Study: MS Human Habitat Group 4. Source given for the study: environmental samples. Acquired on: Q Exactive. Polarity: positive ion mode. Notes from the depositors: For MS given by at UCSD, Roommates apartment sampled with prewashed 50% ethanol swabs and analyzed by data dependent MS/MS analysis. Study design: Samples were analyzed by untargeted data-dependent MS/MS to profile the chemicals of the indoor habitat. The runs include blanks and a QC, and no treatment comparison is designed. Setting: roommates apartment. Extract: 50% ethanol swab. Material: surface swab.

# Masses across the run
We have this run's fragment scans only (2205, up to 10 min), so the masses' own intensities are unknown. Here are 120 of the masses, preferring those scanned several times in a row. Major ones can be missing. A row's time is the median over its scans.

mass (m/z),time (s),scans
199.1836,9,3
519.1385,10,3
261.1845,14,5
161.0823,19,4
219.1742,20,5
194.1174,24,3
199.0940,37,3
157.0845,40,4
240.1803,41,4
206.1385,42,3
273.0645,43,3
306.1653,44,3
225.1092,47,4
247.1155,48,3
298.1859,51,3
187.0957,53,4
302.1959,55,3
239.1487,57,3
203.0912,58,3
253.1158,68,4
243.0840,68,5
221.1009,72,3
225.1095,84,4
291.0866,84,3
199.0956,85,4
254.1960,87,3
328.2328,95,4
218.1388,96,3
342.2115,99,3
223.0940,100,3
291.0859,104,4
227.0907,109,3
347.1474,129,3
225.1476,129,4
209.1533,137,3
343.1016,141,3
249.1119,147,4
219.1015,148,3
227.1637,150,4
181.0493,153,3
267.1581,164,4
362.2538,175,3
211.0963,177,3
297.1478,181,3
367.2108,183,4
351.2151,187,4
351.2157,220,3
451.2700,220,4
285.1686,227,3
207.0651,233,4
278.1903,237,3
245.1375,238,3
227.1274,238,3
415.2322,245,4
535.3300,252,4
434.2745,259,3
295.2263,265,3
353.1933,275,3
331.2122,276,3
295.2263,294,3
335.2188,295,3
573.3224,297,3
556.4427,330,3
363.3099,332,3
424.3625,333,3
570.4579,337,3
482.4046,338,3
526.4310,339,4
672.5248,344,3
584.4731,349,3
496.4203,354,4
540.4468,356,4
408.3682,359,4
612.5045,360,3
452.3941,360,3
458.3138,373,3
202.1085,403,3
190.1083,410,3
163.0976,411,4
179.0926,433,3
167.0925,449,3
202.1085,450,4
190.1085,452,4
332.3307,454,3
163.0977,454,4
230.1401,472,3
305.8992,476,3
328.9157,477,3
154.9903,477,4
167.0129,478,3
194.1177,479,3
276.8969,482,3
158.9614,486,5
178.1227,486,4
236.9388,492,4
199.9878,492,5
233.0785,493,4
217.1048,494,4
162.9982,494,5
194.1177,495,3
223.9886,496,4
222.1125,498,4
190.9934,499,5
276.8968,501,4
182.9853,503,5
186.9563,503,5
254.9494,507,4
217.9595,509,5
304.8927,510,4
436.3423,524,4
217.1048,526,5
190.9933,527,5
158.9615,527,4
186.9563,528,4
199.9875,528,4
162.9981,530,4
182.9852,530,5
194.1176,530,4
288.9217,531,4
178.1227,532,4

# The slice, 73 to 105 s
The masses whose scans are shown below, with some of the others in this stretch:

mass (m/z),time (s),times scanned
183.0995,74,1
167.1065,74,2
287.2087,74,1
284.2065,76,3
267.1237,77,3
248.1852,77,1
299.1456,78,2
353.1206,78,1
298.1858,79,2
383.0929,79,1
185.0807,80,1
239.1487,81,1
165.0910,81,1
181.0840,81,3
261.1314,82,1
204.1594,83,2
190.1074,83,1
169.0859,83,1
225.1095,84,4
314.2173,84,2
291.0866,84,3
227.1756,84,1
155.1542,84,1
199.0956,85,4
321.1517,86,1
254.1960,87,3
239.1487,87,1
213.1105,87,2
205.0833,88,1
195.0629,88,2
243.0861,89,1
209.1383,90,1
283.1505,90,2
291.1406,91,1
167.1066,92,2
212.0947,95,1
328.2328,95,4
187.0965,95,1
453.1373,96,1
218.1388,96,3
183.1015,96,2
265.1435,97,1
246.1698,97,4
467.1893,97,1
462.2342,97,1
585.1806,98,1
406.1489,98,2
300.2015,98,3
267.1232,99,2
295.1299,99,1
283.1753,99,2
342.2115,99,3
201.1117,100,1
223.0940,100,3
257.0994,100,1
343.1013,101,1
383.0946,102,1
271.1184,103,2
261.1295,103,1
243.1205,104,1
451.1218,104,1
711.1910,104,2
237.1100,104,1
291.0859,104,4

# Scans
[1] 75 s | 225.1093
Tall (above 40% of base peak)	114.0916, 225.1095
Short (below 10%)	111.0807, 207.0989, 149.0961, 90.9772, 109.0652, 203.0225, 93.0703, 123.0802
Tentative composition C10H18NaO4+. Much of the strong signal is not assigned to this ion.

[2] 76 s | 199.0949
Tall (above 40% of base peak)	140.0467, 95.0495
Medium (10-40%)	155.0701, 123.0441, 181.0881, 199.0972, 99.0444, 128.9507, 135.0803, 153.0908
Losses from the precursor: CH2O2 to 153.0908, CH2O2 + H2O to 135.0803. Low-mass fragments fit 123.0441 C7H7O2+, 99.0444 C5H7O2+.

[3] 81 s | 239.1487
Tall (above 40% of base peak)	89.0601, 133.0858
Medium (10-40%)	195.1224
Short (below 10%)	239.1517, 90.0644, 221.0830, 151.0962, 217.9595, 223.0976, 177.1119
[M+H]+ of C10H22O6, probably pentaethylene glycol, OCCOCCOCCOCCOCCO.
Annotated peaks: m/z 89.0601 C4H9O2+; m/z 151.0962 C6H15O4+; m/z 177.1119 C8H17O4+; m/z 195.1224 C8H19O5+; m/z 239.1517 C10H23O6+ (precursor)
Chance of each structure for C10H22O6 [M+H]+: pentaethylene glycol, OCCOCCOCCOCCOCCO 0.77; none of these 0.23

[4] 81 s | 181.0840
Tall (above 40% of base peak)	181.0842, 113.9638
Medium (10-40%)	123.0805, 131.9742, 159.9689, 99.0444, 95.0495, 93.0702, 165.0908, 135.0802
Tentative composition C8H14NaO3+. This spectrum alone may not be enough to confirm it.

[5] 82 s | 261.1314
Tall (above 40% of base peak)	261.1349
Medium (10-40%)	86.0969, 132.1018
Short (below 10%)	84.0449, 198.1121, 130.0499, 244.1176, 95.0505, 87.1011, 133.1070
Elutes with scan 3, and the two masses fit one molecule, C10H22O6, as [M+H]+ there and [M+Na]+ here. Going by this scan only: Low-mass fragments fit 86.0969 C5H12N+, 84.0449 C4H6NO+. Often a marker: 86.0969 (leucine or isoleucine immonium), 84.0449 (glutamate or glutamine fragment); isomers are possible.

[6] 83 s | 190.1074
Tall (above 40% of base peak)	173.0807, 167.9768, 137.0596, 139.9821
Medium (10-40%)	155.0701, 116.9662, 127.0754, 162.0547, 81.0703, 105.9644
Ion C8H16NO4+, likely [M+NH4]+ of C8H12O4; structure open.
Annotated peaks: m/z 81.0703 C6H9+; m/z 127.0754 C7H11O2+; m/z 137.0596 C8H9O2+; m/z 155.0701 C8H11O3+; m/z 173.0807 C8H13O4+

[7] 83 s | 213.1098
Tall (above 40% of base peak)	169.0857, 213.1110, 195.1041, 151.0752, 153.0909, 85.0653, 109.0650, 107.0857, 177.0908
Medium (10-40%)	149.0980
Low-mass fragments fit 85.0653 C5H9O+.

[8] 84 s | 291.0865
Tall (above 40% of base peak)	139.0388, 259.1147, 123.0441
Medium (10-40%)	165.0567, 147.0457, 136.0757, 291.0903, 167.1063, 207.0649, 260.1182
[M+H]+ of C15H14O6, probably epicatechin, Oc1cc(O)c2c(c1)OC(c1ccc(O)c(O)c1)C(O)C2.

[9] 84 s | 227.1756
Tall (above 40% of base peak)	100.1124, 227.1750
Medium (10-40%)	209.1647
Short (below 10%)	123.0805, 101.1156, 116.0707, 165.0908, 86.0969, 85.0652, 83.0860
Ion C12H23N2O2+, likely [M+H]+ of C12H22N2O2; structure open.
Annotated peaks: m/z 83.0860 C6H11+; m/z 85.0652 C5H9O+; m/z 86.0969 C5H12N+; m/z 100.1124 C6H14N+; m/z 116.0707 C5H10NO2+; m/z 123.0805 C8H11O+; m/z 209.1647 C12H21N2O+; m/z 227.1750 C12H23N2O2+ (precursor)
Chance of each structure for C12H22N2O2 [M+H]+: 1,8-diazacyclotetradecane-2,7-dione, O=C1CCCCC(=O)NCCCCCCN1 0.36; none of these 0.64

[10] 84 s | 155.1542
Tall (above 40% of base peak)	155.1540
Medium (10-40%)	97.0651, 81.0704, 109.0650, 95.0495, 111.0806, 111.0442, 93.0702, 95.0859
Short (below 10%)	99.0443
Low-mass fragments fit 95.0859 C7H11+, 81.0704 C6H9+.

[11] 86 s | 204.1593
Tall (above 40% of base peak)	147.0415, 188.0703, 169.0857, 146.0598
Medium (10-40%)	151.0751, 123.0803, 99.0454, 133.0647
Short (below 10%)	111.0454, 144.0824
Ion formula C10H22NO3+; adduct and structure open. This scan alone may not settle the call. Much of the strong signal is not assigned to this ion.

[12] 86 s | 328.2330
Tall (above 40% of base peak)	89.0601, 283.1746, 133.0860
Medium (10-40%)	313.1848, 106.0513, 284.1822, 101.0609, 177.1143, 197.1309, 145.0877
[M+NH4]+ of C14H30O7; best candidate, uncertain: CCOCCOCCOCCOCCOCCOCCO. Class: Organooxygen compounds. This scan alone may not settle the call.
Annotated peaks: m/z 89.0601 C4H9O2+; m/z 177.1143 C11H15NO+•; m/z 283.1746 C12H27O7+
Chance of each structure for C14H30O7 [M+NH4]+: CCOCCOCCOCCOCCOCCOCCO 0.57; none of these 0.43

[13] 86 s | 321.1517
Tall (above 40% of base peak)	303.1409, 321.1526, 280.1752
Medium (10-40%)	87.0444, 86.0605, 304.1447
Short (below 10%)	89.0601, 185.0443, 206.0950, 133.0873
Losses from the precursor: H2O to 303.1409. Low-mass fragments fit 89.0601 C4H9O2+, 87.0444 C4H7O2+, 86.0605 C4H8NO+.

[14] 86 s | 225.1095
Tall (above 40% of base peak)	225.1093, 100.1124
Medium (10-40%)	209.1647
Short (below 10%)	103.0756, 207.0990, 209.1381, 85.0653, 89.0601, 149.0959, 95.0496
Ion C10H18NaO4+, likely [M+Na]+ of C10H18O4; structure open.

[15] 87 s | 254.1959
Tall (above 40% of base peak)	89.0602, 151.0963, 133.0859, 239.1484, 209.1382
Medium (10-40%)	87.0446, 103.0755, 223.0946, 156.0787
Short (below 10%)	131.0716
Ion C11H28NO5+, likely [M+NH4]+ of C11H24O5; structure open.
Annotated peaks: m/z 87.0446 C4H7O2+; m/z 89.0602 C4H9O2+; m/z 103.0755 C5H11O2+; m/z 151.0963 C6H15O4+; m/z 209.1382 C9H21O5+

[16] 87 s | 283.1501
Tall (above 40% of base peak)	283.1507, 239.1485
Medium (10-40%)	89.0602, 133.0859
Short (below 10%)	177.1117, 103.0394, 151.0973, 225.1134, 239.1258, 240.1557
Low-mass fragments fit 103.0394 C4H7O3+, 89.0602 C4H9O2+. Often a marker: 89.0602 (polyethylene glycol unit); isomers are possible. Tentative formulas, best first: C10H23N2O7+, score 0.23.

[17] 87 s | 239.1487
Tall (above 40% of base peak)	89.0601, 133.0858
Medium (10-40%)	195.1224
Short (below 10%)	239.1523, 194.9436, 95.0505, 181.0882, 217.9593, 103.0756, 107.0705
[M+H]+ of C10H22O6, probably pentaethylene glycol, OCCOCCOCCOCCOCCO.
Annotated peaks: m/z 89.0601 C4H9O2+; m/z 103.0756 C5H11O2+; m/z 107.0705 C4H11O3+; m/z 195.1224 C8H19O5+
Chance of each structure for C10H22O6 [M+H]+: pentaethylene glycol, OCCOCCOCCOCCOCCO 0.73; none of these 0.27

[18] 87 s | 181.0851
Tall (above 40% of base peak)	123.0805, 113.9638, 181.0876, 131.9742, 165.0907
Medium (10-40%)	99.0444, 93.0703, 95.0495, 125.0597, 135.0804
Tentative composition C10H13O3+.
Annotated peaks: m/z 93.0703 C7H9+; m/z 95.0495 C6H7O+; m/z 99.0444 C5H7O2+; m/z 123.0805 C8H11O+; m/z 125.0597 C7H9O2+; m/z 135.0804 C9H11O+; m/z 181.0876 C10H13O3+ (precursor)

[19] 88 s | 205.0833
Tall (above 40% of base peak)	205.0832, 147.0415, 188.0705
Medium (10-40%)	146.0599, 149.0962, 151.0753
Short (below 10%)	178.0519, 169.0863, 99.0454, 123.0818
Tentative composition C10H14NaO3+.
Annotated peaks: m/z 147.0415 C7H8NaO2+; m/z 151.0753 C9H11O2+; m/z 169.0863 C9H13O3+; m/z 205.0832 C10H14NaO3+ (precursor)

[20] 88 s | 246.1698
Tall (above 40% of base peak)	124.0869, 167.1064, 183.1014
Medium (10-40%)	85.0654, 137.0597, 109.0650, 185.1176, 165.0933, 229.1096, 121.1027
Tentative composition C12H24NO4+.

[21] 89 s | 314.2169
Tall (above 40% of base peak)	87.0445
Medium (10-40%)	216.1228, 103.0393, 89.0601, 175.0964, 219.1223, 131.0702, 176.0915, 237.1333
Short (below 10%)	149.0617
Tentative composition C13H32NO7+. This spectrum alone may not be enough to confirm it.
Annotated peaks: m/z 87.0445 C4H7O2+; m/z 89.0601 C4H9O2+; m/z 103.0393 C4H7O3+; m/z 131.0702 C6H11O3+; m/z 216.1228 C10H18NO4+; m/z 219.1223 C10H19O5+; m/z 237.1333 C10H21O6+

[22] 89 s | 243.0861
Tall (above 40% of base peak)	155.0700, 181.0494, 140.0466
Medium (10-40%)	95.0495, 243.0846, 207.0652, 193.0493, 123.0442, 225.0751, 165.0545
[M+H]+ of C11H14O6; best candidate, uncertain: 2,3-dihydroxy-1-(4-hydroxy-3,5-dimethoxyphenyl)propan-1-one, COc1cc(C(=O)C(O)CO)cc(OC)c1O.
Annotated peaks: m/z 95.0495 C6H7O+; m/z 123.0442 C7H7O2+; m/z 140.0466 C7H8O3+•; m/z 155.0700 C8H11O3+; m/z 165.0545 C9H9O3+; m/z 181.0494 C9H9O4+; m/z 193.0493 C10H9O4+; m/z 207.0652 C11H11O4+; m/z 225.0751 C11H13O5+; m/z 243.0846 C11H15O6+ (precursor)
Chance of each structure for C11H14O6 [M+H]+: 2,3-dihydroxy-1-(4-hydroxy-3,5-dimethoxyphenyl)propan-1-one, COc1cc(C(=O)C(O)CO)cc(OC)c1O 0.59; methyl 2-hydroxy-2-(4-hydroxy-3,5-dimethoxyphenyl)acetate, COC(=O)C(O)c1cc(OC)c(O)c(OC)c1 0.03; none of these 0.38

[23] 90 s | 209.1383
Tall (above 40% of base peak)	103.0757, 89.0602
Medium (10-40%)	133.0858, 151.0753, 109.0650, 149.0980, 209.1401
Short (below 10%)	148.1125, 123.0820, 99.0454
[M+H]+ of C9H20O5, probably COCCOCCOCCOCCO. This scan alone may not settle the call.
Annotated peaks: m/z 89.0602 C4H9O2+; m/z 103.0757 C5H11O2+; m/z 109.0650 C7H9O+; m/z 209.1401 C9H21O5+ (precursor)
Chance of each structure for C9H20O5 [M+H]+: COCCOCCOCCOCCO 0.78; none of these 0.22

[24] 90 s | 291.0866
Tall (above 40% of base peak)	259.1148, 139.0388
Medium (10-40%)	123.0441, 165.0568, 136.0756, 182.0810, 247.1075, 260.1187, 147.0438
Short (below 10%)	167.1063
Ion formula C15H15O6+; adduct and structure open.

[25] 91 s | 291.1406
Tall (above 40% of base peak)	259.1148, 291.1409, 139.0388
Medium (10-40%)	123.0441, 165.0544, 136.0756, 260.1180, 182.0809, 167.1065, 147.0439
Losses from the precursor: CH4O to 259.1148. Low-mass fragments fit 123.0441 C7H7O2+.

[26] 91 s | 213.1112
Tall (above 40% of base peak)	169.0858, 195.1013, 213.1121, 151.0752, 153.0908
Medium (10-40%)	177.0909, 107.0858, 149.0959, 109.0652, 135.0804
Tentative composition C11H17O4+. This scan alone may not settle the call.
Annotated peaks: m/z 107.0858 C8H11+; m/z 109.0652 C7H9O+; m/z 135.0804 C9H11O+; m/z 149.0959 C10H13O+; m/z 151.0752 C9H11O2+; m/z 153.0908 C9H13O2+; m/z 169.0858 C9H13O3+; m/z 177.0909 C11H13O2+; m/z 195.1013 C11H15O3+; m/z 213.1121 C11H17O4+ (precursor)

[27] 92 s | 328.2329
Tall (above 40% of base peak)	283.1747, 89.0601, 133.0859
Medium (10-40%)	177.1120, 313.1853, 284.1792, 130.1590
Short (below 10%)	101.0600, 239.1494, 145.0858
[M+NH4]+ of C14H30O7; best candidate, uncertain: CCOCCOCCOCCOCCOCCOCCO. Class: Organooxygen compounds.
Annotated peaks: m/z 89.0601 C4H9O2+; m/z 101.0600 C5H9O2+; m/z 145.0858 C7H13O3+; m/z 177.1120 C8H17O4+; m/z 239.1494 C10H23O6+; m/z 283.1747 C12H27O7+
Chance of each structure for C14H30O7 [M+NH4]+: CCOCCOCCOCCOCCOCCOCCO 0.61; none of these 0.39

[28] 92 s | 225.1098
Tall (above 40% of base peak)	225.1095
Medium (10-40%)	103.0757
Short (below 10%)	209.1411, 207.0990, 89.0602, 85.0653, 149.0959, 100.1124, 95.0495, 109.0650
Ion C10H18NaO4+, likely [M+Na]+ of C10H18O4; structure open.
Annotated peaks: m/z 85.0653 C5H9O+; m/z 89.0602 C4H9O2+; m/z 95.0495 C6H7O+; m/z 103.0757 C5H11O2+; m/z 109.0650 C7H9O+; m/z 149.0959 C10H13O+; m/z 207.0990 C10H16NaO3+; m/z 225.1095 C10H18NaO4+ (precursor)

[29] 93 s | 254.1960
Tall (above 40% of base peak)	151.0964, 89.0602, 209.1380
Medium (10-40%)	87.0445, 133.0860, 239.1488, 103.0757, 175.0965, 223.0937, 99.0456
Ion C11H28NO5+, likely [M+NH4]+ of C11H24O5; structure open.
Annotated peaks: m/z 87.0445 C4H7O2+; m/z 89.0602 C4H9O2+; m/z 103.0757 C5H11O2+; m/z 151.0964 C6H15O4+; m/z 209.1380 C9H21O5+

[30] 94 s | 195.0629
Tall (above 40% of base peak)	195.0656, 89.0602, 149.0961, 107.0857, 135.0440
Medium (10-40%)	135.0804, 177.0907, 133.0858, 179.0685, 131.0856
Appears at about the same time as scan 6, and together they fit one molecule, C8H12O4, as [M+NH4]+ there and [M+Na]+ here. Without that clue: Low-mass fragments fit 89.0602 C4H9O2+. Often a marker: 89.0602 (polyethylene glycol unit); isomers are possible.

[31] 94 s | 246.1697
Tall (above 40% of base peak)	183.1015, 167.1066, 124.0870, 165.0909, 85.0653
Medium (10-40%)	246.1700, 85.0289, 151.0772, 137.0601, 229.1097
Ion C12H24NO4+, likely [M+NH4]+ of C12H20O4; structure open.

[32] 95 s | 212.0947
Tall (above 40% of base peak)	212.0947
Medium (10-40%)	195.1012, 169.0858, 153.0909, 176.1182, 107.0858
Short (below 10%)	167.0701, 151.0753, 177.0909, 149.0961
Losses from the precursor: HCl to 176.1182. Low-mass fragments fit 107.0858 C8H11+.

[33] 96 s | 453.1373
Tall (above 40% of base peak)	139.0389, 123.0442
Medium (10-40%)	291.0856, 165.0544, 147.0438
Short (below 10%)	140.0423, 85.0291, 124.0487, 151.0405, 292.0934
Tentatively Catechin 7-O-glucopyranoside, OCC1OC(Oc2cc(O)c3c(c2)OC(c2ccc(O)c(O)c2)C(O)C3)C(O)C(O)C1O or a related isomer (C21H24O11, [M+H]+). Class: Flavonoids.
Annotated peaks: m/z 85.0291 C4H5O2+; m/z 123.0442 C7H7O2+; m/z 139.0389 C7H7O3+; m/z 147.0438 C9H7O2+; m/z 165.0544 C9H9O3+; m/z 291.0856 C15H15O6+

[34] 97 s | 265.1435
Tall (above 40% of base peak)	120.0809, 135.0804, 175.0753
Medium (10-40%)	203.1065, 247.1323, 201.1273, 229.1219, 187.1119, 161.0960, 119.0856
Losses from the precursor: 2 H2O to 229.1219, CH2O2 + H2O to 201.1273, C6H10O4 to 119.0856. Low-mass fragments fit 120.0809 C8H10N+, 119.0856 C9H11+. Often a marker: 120.0809 (phenylalanine immonium); isomers are possible.

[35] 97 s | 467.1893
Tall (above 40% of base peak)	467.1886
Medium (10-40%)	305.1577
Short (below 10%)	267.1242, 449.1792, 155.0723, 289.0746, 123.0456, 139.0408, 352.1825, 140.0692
Ion C21H32NaO10+, likely [M+Na]+ of C21H32O10; structure open. This ion alone may not settle the call.
Annotated peaks: m/z 267.1242 C14H19O5+; m/z 305.1577 C12H26NaO7+; m/z 449.1792 C21H30NaO9+; m/z 467.1886 C21H32NaO10+ (precursor)

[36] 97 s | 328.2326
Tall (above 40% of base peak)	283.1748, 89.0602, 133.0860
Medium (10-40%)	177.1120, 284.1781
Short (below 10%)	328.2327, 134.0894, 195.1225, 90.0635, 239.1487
[M+NH4]+ of C14H30O7; best candidate, uncertain: CCOCCOCCOCCOCCOCCOCCO.
Annotated peaks: m/z 89.0602 C4H9O2+; m/z 177.1120 C8H17O4+; m/z 195.1225 C8H19O5+; m/z 283.1748 C12H27O7+; m/z 328.2327 C14H34NO7+ (precursor)
Chance of each structure for C14H30O7 [M+NH4]+: CCOCCOCCOCCOCCOCCOCCO 0.62; none of these 0.38

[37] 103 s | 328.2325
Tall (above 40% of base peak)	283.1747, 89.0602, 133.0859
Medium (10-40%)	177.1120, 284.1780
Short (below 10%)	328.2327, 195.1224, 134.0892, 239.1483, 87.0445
[M+NH4]+ of C14H30O7; best candidate, uncertain: CCOCCOCCOCCOCCOCCOCCO.
Annotated peaks: m/z 89.0602 C4H9O2+; m/z 177.1120 C8H17O4+; m/z 195.1224 C8H19O5+; m/z 239.1483 C10H23O6+; m/z 283.1747 C12H27O7+; m/z 328.2327 C14H34NO7+ (precursor)
Chance of each structure for C14H30O7 [M+NH4]+: CCOCCOCCOCCOCCOCCOCCO 0.62; none of these 0.38

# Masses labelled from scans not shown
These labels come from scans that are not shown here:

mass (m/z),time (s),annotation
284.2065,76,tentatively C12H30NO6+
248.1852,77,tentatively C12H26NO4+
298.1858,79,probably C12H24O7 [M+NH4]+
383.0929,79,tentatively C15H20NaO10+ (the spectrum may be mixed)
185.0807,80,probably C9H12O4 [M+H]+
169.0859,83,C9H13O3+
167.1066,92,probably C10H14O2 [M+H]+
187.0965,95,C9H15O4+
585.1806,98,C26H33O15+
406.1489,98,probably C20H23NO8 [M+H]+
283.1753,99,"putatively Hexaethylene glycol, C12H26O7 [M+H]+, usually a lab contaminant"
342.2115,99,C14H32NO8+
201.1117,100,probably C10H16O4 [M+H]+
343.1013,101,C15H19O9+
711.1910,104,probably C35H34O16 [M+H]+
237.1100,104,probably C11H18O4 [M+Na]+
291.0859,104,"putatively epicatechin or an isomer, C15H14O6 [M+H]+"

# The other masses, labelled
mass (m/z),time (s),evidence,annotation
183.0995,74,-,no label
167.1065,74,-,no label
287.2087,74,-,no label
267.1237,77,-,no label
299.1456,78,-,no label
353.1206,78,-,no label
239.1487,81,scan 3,"likely pentaethylene glycol, C10H22O6 [M+H]+, usually a lab contaminant"
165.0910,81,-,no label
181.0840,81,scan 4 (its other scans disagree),tentatively C8H14NaO3+
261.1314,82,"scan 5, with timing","probably [M+Na]+ of the molecule that gives 239.1487 (likely pentaethylene glycol), usually a lab contaminant"
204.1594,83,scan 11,probably C10H22NO3+ (the spectrum may be mixed)
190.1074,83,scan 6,probably C8H12O4 [M+NH4]+
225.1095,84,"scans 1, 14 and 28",probably C10H18O4 [M+Na]+
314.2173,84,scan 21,tentatively C13H32NO7+
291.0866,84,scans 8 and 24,"likely epicatechin, C15H14O6 [M+H]+"
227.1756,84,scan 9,probably C12H22N2O2 [M+H]+
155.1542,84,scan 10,no label
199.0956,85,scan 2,no label
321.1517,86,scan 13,no label
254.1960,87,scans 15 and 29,probably C11H24O5 [M+NH4]+
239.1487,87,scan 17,"likely pentaethylene glycol, C10H22O6 [M+H]+, usually a lab contaminant"
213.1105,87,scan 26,tentatively C11H17O4+
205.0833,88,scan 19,tentatively C10H14NaO3+
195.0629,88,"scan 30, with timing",probably [M+Na]+ of the molecule that gives 190.1074 (C8H12O4)
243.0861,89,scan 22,"tentatively 2,3-dihydroxy-1-(4-hydroxy-3,5-dimethoxyphenyl)propan-1-one, C11H14O6 [M+H]+"
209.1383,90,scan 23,"likely COCCOCCOCCOCCO, C9H20O5 [M+H]+, usually a lab contaminant"
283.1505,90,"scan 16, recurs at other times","no label (perhaps background, or a peak's tail)"
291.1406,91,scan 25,no label
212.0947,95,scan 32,no label
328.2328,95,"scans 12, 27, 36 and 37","tentatively CCOCCOCCOCCOCCOCCOCCO, C14H30O7 [M+NH4]+, usually a lab contaminant"
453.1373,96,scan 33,"tentatively Catechin 7-O-glucopyranoside or an isomer, C21H24O11 [M+H]+"
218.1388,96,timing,probably [M+NH4]+ of the molecule that gives 201.1117 (C10H16O4)
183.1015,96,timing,probably [M+H-H2O]+ of the molecule that gives 201.1117 (C10H16O4)
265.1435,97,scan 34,no label
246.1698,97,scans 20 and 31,probably C12H20O4 [M+NH4]+
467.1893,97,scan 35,probably C21H32O10 [M+Na]+
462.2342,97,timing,probably [M+NH4]+ of the molecule that gives 467.1893 (C21H32O10)
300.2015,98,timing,"probably [M+NH4]+ of the molecule that gives 283.1753 (putatively Hexaethylene glycol), usually a lab contaminant"
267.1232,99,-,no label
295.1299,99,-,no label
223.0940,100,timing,probably [M+Na]+ of the molecule that gives 201.1117 (C10H16O4)
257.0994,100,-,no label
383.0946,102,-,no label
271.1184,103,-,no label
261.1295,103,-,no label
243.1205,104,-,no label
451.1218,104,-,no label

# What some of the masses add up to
- At 81 s, 2 masses probably come from one molecule, likely pentaethylene glycol (C10H22O6), usually a lab contaminant: 239.1487 [M+H]+ and 261.1314 [M+Na]+.
- At 83 s, 2 masses probably come from one molecule, C8H12O4: 190.1074 [M+NH4]+ and 195.0629 [M+Na]+.
- At 97 s, 2 masses probably come from one molecule, C21H32O10: 467.1893 [M+Na]+ and 462.2342 [M+NH4]+.
- At 99 s, 2 masses probably come from one molecule, putatively Hexaethylene glycol (C12H26O7), usually a lab contaminant: 283.1753 [M+H]+ and 300.2015 [M+NH4]+.
- At 100 s, 4 masses probably come from one molecule, C10H16O4: 201.1117 [M+H]+, 223.0940 [M+Na]+, 218.1388 [M+NH4]+ and 183.1015 [M+H-H2O]+.